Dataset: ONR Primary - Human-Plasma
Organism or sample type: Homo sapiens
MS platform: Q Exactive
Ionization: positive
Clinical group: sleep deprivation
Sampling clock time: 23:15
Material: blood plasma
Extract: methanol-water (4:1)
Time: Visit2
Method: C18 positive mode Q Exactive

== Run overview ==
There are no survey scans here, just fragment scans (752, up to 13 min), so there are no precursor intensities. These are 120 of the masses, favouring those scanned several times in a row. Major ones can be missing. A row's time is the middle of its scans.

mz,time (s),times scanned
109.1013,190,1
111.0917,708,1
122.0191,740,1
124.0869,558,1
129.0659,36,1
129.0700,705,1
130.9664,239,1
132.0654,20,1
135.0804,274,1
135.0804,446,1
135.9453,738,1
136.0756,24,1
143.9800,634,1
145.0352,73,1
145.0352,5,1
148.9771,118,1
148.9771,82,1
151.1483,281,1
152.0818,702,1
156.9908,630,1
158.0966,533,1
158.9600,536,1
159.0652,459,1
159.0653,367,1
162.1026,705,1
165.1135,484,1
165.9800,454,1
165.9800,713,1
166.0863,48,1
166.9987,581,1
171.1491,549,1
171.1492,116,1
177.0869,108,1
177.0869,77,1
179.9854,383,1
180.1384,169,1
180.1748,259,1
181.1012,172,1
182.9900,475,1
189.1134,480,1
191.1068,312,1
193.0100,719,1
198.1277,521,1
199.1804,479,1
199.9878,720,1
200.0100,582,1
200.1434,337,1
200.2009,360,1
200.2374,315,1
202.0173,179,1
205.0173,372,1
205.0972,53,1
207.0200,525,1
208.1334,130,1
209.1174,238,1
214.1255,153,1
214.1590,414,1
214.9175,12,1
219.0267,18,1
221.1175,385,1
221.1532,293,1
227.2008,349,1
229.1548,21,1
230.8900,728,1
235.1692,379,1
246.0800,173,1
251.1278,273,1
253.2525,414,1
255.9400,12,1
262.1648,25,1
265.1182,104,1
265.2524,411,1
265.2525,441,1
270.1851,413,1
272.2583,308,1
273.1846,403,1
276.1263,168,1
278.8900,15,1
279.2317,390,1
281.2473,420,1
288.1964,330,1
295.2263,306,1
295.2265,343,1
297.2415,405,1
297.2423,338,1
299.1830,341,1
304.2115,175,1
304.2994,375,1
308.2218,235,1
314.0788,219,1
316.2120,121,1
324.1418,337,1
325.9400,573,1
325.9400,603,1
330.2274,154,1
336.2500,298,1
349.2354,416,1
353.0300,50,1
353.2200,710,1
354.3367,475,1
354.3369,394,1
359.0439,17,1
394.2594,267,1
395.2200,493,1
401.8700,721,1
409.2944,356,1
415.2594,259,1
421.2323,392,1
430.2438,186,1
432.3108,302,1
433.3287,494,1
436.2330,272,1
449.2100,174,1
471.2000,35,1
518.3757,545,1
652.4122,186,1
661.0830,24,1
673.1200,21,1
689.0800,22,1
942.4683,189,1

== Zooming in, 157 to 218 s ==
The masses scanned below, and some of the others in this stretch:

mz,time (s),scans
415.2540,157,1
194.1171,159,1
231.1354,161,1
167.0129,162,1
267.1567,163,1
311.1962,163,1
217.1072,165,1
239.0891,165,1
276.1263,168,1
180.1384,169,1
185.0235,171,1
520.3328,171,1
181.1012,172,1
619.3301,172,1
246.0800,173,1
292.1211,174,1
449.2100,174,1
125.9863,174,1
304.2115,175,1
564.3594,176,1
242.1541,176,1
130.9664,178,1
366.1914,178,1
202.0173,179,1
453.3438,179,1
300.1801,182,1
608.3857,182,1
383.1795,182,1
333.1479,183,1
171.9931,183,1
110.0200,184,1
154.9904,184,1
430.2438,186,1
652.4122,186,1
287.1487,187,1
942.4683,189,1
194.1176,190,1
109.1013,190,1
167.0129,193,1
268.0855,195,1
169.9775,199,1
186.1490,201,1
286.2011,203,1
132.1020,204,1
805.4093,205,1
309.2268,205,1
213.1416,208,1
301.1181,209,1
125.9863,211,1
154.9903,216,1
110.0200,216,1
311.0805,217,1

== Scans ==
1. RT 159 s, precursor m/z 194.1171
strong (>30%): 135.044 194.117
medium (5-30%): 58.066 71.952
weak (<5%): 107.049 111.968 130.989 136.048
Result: C11H16NO2+; most likely C11H16NO2 as [M]+. No structure assigned.
Peaks:
194.117: precursor
135.044: C8H7O2+ loss of C3H9N
107.049: C7H7O+ loss of C4H9NO
58.066: C3H8N+
Structure candidates for C11H16NO2 [M]+, most likely first:
(4-carboxyphenyl)methyl-trimethylazanium, C[N+](C)(C)Cc1ccc(C(=O)O)cc1: 0.48
(3-carboxyphenyl)methyl-trimethylazanium, C[N+](C)(C)Cc1cccc(C(=O)O)c1: 0.03
something else: 0.49

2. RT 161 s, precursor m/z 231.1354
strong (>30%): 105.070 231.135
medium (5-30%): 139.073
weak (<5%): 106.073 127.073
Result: [M+H]+ of C11H14N6; best candidate, uncertain: 2-N-[(2-methylphenyl)methyl]-1,3,5-triazine-2,4,6-triamine, Cc1ccccc1CNc1nc(N)nc(N)n1. Likely class: Benzene and substituted derivatives.
Structure candidates for C11H14N6 [M+H]+, most likely first:
2-N-[(2-methylphenyl)methyl]-1,3,5-triazine-2,4,6-triamine, Cc1ccccc1CNc1nc(N)nc(N)n1: 0.51
2-N-[(4-methylphenyl)methyl]-1,3,5-triazine-2,4,6-triamine, Cc1ccc(CNc2nc(N)nc(N)n2)cc1: 0.04
something else: 0.45

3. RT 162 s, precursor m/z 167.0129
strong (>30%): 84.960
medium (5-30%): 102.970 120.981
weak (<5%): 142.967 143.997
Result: Likely inorganic or metal-containing ion.

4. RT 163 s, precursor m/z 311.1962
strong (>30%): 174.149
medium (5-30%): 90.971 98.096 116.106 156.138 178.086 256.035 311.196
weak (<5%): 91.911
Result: Ion formula probably C16H27N2O4+.
Peaks:
311.196: precursor
178.086: C10H12NO2+
174.149: C9H20NO2+
156.138: C9H18NO+
116.106: C6H14NO+
98.096: C6H12N+
Structure candidates for C16H26N2O4 [M+H]+, most likely first:
CC(O)CN(CC(C)O)CC(C)OC(=O)Nc1ccccc1 (in silico): 0.15
something else: 0.85

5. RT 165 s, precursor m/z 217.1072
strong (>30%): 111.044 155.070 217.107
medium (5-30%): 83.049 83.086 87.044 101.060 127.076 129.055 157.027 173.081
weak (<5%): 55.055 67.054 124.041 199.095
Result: [M+H]+ of C10H16O5; best candidate, uncertain: Lactone G (AA-DEG), O=C1CCCCC(=O)OCCOCCO1.
Peaks:
217.107: precursor
173.081: C8H13O4+ loss of C2H4O
155.070: C8H11O3+ loss of C2H6O2
129.055: C6H9O3+ loss of C4H8O2
127.076: C7H11O2+ loss of C3H6O3
111.044: C6H7O2+
101.060: C5H9O2+
87.044: C4H7O2+
83.086: C6H11+
83.049: C5H7O+
55.055: C4H7+
Structure candidates for C10H16O5 [M+H]+, most likely first:
Lactone G (AA-DEG), O=C1CCCCC(=O)OCCOCCO1: 0.61
something else: 0.39

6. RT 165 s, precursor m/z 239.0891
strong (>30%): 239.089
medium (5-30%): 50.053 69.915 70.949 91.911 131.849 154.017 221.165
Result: Elutes with scan 5, and the two masses fit one molecule, C10H16O5, as [M+H]+ there and [M+Na]+ here. That would make the ion C10H16NaO5+.

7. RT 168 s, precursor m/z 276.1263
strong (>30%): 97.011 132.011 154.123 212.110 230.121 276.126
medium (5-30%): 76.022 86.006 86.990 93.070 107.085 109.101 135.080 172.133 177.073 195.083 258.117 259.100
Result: [M+H]+ of C12H21NO4S; best candidate, uncertain: 2-(7-carboxyheptyl)-1,3-thiazolidine-4-carboxylic acid, O=C(O)CCCCCCCC1NC(C(=O)O)CS1. Likely class: Carboxylic acids and derivatives.
Peaks:
276.126: precursor
259.100: C12H19O4S+ loss of NH3
258.117: C12H20NO3S+ loss of H2O
230.121: C11H20NO2S+ loss of CH2O2
212.110: C11H18NOS+ loss of CH2O2 + H2O
195.083: C11H15OS+
177.073: C11H13S+
172.133: C9H18NO2+
154.123: C9H16NO+
135.080: C9H11O+
132.011: C4H6NO2S+
109.101: C8H13+
107.085: C8H11+
97.011: C5H5S+
93.070: C7H9+
86.990: C3H3OS+
86.006: C3H4NS+
76.022: C2H6NS+
Structure candidates for C12H21NO4S [M+H]+, most likely first:
2-(7-carboxyheptyl)-1,3-thiazolidine-4-carboxylic acid, O=C(O)CCCCCCCC1NC(C(=O)O)CS1: 0.68
something else: 0.32

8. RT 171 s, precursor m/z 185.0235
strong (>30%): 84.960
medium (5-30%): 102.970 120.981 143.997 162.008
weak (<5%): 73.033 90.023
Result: Reads as calcium adduct ion (CaC5H9N2O3+).

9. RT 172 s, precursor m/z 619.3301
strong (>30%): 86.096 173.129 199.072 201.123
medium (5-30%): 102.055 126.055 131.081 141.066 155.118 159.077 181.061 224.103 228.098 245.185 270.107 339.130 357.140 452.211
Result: C26H47N6O11+; most likely C26H46N6O11 as [M+H]+. No structure assigned.
Peaks:
452.211: C17H32N4O10+•
339.130: C14H19N4O6+
270.107: C9H14N6O4+•
245.185: C12H25N2O3+
228.098: C9H14N3O4+
224.103: C10H14N3O3+
201.123: C9H17N2O3+
181.061: C8H9N2O3+
173.129: C8H17N2O2+
159.077: C6H11N2O3+
155.118: C8H15N2O+
141.066: C6H9N2O2+
131.081: C5H11N2O2+
126.055: C6H8NO2+
102.055: C4H8NO2+
86.096: C5H12N+

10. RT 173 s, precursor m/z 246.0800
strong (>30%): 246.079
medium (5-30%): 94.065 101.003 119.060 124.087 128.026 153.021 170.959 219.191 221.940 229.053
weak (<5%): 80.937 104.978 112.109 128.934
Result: C13H13ClN3+; most likely C13H12ClN3 as [M+H]+. No structure assigned. Likely class: Benzene and substituted derivatives.
Peaks:
246.079: precursor
229.053: C13H10ClN2+ loss of NH3
153.021: C7H6ClN2+ loss of C6H7N
128.026: C6H7ClN+
124.087: C6H10N3+
119.060: C7H7N2+
94.065: C6H8N+

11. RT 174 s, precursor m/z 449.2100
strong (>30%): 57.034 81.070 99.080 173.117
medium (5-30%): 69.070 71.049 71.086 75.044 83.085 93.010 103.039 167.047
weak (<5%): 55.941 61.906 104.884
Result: Low-mass fragments fit 173.117 C9H17O3+, 103.039 C4H7O3+, 99.080 C6H11O+, 83.085 C6H11+, 81.070 C6H9+, 75.044 C3H7O2+, 71.086 C5H11+, 71.049 C4H7O+, 69.070 C5H9+, 57.034 C3H5O+. No confident formula. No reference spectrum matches.

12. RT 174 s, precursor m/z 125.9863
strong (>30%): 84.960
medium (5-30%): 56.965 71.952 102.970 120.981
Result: Reads as calcium adduct ion (CaC3H4NO2+).

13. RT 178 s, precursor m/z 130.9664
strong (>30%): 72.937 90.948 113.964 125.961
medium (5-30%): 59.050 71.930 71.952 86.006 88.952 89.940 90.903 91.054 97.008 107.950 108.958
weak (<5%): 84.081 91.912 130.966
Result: Likely inorganic or metal-containing ion.

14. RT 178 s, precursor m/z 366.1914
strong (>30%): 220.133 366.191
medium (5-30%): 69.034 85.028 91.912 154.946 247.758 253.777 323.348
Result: Ion formula probably C19H28NO6+. This scan alone may not settle the call.
Peaks:
366.191: precursor
220.133: C13H18NO2+
85.028: C4H5O2+
69.034: C4H5O+

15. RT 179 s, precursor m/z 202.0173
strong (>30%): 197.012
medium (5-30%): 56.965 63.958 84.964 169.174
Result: Reads as calcium adduct ion (CaC9H8NO2+).

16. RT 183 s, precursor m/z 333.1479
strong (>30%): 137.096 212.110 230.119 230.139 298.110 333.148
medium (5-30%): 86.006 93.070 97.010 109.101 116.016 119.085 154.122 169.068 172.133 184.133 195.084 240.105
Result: C14H25N2O5S+; most likely C14H24N2O5S as [M+H]+. No structure assigned. Likely class: Carboxylic acids and derivatives.
Peaks:
333.148: precursor
298.110: C14H20NO4S+ loss of H2O + NH3
240.105: C12H18NO2S+ loss of C2H7NO3
230.139: C11H20NO4+
212.110: C11H18NOS+
195.084: C11H15OS+
184.133: C10H18NO2+
172.133: C9H18NO2+
169.068: C9H13OS+
154.122: C9H16NO+
137.096: C9H13O+
119.085: C9H11+
116.016: C4H6NOS+
109.101: C8H13+
97.010: C5H5S+
93.070: C7H9+
86.006: C3H4NS+
Structure candidates for C14H24N2O5S [M+H]+, most likely first:
O=C(O)CCCCCCCC1NC(C(=O)NCC(=O)O)CS1 (in silico): 0.17
something else: 0.83

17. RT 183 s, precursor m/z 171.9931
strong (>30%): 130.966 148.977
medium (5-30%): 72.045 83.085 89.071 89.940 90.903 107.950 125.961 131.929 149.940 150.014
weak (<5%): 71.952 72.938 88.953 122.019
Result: Likely inorganic or metal-containing ion.

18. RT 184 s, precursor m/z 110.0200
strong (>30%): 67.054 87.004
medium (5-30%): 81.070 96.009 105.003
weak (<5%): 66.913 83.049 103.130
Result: No confident formula. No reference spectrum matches.

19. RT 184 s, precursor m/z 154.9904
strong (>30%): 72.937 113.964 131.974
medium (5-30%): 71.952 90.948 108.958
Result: Likely inorganic or metal-containing ion.

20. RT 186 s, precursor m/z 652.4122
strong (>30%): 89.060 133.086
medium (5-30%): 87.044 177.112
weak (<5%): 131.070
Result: Likely HO-PEG14-OH, OCCOCCOCCOCCOCCOCCOCCOCCOCCOCCOCCOCCOCCOCCO (C28H58O15, [M+NH4]+). Likely class: Organooxygen compounds.
Peaks:
177.112: C8H17O4+
133.086: C6H13O3+
89.060: C4H9O2+
87.044: C4H7O2+
Structure candidates for C28H58O15 [M+NH4]+, most likely first:
HO-PEG14-OH, OCCOCCOCCOCCOCCOCCOCCOCCOCCOCCOCCOCCOCCOCCO: 0.86
something else: 0.14

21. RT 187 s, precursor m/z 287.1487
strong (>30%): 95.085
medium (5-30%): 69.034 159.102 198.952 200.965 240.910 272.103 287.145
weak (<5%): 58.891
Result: Low-mass fragments fit 159.102 C8H15O3+, 95.085 C7H11+, 69.034 C4H5O+. Candidate ion formulas, none certain: C14H23O6+ 0.49. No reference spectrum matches.

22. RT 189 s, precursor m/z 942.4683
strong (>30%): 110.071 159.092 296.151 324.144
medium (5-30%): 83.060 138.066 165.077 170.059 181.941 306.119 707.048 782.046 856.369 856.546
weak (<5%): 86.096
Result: Tentatively CC(C)CC(NC(=O)C(CC(C)C)NC(=O)C(CO)NC(=O)C(C)NC(=O)C(CO)NC(=O)C(CCC(=O)O)NC(=O)C(Cc1c[nH]c2ccccc12)NC(=O)C(N)Cc1cnc[nH]1)C(=O)O or a related isomer (C43H63N11O13, [M+H]+).
Peaks:
324.144: C16H22NO6+
296.151: C16H18N5O+
170.059: C11H8NO+
159.092: C10H11N2+
138.066: C6H8N3O+
110.071: C5H8N3+
86.096: C5H12N+
83.060: C4H7N2+

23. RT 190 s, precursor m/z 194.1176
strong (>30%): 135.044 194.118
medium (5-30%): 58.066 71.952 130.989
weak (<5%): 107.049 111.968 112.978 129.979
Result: C11H16NO2+; most likely C11H16NO2 as [M]+. No structure assigned.
Peaks:
194.118: precursor
135.044: C8H7O2+ loss of C3H9N
107.049: C7H7O+ loss of C4H9NO
58.066: C3H8N+
Structure candidates for C11H16NO2 [M]+, most likely first:
(4-carboxyphenyl)methyl-trimethylazanium, C[N+](C)(C)Cc1ccc(C(=O)O)cc1: 0.48
(3-carboxyphenyl)methyl-trimethylazanium, C[N+](C)(C)Cc1cccc(C(=O)O)c1: 0.03
something else: 0.49

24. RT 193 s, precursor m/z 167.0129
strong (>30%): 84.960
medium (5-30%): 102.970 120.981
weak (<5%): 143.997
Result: Reads as calcium adduct ion (CaC5H7N2O2+).

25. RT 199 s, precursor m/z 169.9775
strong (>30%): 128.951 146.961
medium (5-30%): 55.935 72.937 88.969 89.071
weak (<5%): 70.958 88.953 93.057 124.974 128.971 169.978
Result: Likely inorganic or metal-containing ion.

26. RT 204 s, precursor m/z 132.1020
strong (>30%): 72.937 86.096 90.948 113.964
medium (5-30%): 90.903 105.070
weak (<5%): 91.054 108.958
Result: Tentatively Leucine, CC(C)CC(N)C(=O)O or a related isomer (C6H13NO2, [M+H]+). Much of the strong signal is not assigned to this ion.

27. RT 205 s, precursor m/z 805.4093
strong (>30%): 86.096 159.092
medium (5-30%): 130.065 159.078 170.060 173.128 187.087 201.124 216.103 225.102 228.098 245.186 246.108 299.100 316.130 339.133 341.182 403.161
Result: Tentatively CC(C)CC(NC(=O)C(C)NC(=O)C(CO)NC(=O)C(CC(C)C)NC(=O)C(Cc1c[nH]c2ccccc12)NC(=O)C(CCC(=O)O)NC(=O)C(N)CO)C(=O)O or a related isomer (C37H56N8O12, [M+H]+). Likely class: Polypeptides.
Peaks:
341.182: C15H25N4O5+
339.133: C19H19N2O4+
316.130: C17H14N7+
299.100: C12H11N8O2+
246.108: C9H16N3O5+
245.186: C12H25N2O3+
228.098: C9H14N3O4+
225.102: C14H13N2O+
201.124: C9H17N2O3+
187.087: C11H11N2O+
173.128: C8H17N2O2+
170.060: C11H8NO+
159.092: C10H11N2+
159.078: C9H9N3+•
130.065: C9H8N+
86.096: C5H12N+

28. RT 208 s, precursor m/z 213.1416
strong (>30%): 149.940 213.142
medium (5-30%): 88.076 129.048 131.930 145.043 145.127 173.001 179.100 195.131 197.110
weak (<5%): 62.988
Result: Neutral losses: H2O to 195.131. No confident formula. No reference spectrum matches.

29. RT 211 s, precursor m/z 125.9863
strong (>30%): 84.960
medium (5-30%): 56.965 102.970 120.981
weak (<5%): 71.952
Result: Reads as calcium adduct ion (CaC3H4NO2+).

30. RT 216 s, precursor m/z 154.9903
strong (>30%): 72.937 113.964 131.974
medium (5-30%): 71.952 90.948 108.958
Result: Likely inorganic or metal-containing ion.

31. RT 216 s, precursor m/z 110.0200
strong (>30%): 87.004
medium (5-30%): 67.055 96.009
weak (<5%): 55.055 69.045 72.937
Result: Likely inorganic or metal-containing ion. This scan alone may not settle the call.

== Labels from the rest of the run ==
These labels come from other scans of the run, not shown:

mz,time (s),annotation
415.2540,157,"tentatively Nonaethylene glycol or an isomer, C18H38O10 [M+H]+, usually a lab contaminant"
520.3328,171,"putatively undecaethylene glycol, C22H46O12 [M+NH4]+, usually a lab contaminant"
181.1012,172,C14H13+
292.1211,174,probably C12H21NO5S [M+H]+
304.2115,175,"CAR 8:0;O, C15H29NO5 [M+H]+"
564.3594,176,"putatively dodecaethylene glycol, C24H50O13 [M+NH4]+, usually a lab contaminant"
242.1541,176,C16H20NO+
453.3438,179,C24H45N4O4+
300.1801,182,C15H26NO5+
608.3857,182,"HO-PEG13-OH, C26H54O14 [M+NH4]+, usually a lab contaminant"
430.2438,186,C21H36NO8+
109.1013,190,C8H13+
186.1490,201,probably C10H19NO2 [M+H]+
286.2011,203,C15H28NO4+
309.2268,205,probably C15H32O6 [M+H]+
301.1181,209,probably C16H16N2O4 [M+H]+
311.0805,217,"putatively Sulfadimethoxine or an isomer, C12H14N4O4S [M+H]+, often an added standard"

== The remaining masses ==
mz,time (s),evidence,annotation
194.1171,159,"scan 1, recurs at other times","probably C11H16NO2 [M]+ (perhaps background, or a peak's tail)"
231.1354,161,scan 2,"tentatively 2-N-[(2-methylphenyl)methyl]-1,3,5-triazine-2,4,6-triamine, C11H14N6 [M+H]+"
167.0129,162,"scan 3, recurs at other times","probably an inorganic or metal-containing ion (perhaps background, or a peak's tail)"
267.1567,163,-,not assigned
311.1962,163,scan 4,tentatively C16H27N2O4+
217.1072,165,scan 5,"tentatively Lactone G (AA-DEG), C10H16O5 [M+H]+, usually a lab contaminant"
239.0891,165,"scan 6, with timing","probably [M+Na]+ of the molecule that gives 217.1072 (tentatively Lactone G (AA-DEG)), usually a lab contaminant"
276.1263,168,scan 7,"tentatively 2-(7-carboxyheptyl)-1,3-thiazolidine-4-carboxylic acid, C12H21NO4S [M+H]+"
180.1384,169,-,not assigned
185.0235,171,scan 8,probably a calcium adduct ion
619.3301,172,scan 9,probably C26H46N6O11 [M+H]+
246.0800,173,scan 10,probably C13H12ClN3 [M+H]+
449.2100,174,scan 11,not assigned
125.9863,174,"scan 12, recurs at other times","probably a calcium adduct ion (perhaps background, or a peak's tail)"
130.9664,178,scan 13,probably an inorganic or metal-containing ion
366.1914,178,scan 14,tentatively C19H28NO6+
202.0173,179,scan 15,probably a calcium adduct ion
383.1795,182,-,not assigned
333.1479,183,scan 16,probably C14H24N2O5S [M+H]+
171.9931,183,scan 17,probably an inorganic or metal-containing ion
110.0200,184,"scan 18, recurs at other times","not assigned (perhaps background, or a peak's tail)"
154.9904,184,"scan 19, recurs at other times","probably an inorganic or metal-containing ion (perhaps background, or a peak's tail)"
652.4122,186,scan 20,"likely HO-PEG14-OH, C28H58O15 [M+NH4]+, usually a lab contaminant"
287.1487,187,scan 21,not assigned
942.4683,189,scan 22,"tentatively CC(C)CC(NC(=O)C(CC(C)C)NC(=O)C(CO)NC(=O)C(C)NC(=O)C(CO)NC(=O)C(CCC(=O)O)NC(=O)C(Cc1c[nH]c2ccccc12)NC(=O)C(N)Cc1cnc[nH]1)C(=O)O or an isomer, C43H63N11O13 [M+H]+"
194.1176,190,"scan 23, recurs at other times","probably C11H16NO2 [M]+ (perhaps background, or a peak's tail)"
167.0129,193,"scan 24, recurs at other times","probably a calcium adduct ion (perhaps background, or a peak's tail)"
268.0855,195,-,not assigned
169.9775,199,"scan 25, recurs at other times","probably an inorganic or metal-containing ion (perhaps background, or a peak's tail)"
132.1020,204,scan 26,"tentatively Leucine or an isomer, C6H13NO2 [M+H]+ (the spectrum may be mixed)"
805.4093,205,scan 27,"tentatively CC(C)CC(NC(=O)C(C)NC(=O)C(CO)NC(=O)C(CC(C)C)NC(=O)C(Cc1c[nH]c2ccccc12)NC(=O)C(CCC(=O)O)NC(=O)C(N)CO)C(=O)O or an isomer, C37H56N8O12 [M+H]+"
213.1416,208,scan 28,not assigned
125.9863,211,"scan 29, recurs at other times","probably a calcium adduct ion (perhaps background, or a peak's tail)"
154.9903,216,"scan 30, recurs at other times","probably an inorganic or metal-containing ion (perhaps background, or a peak's tail)"
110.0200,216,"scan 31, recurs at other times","probably an inorganic or metal-containing ion (perhaps background, or a peak's tail)"

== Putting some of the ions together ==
- At 165 s, 2 masses probably come from one molecule, tentatively Lactone G (AA-DEG) (C10H16O5), usually a lab contaminant: 217.1072 [M+H]+ and 239.0891 [M+Na]+.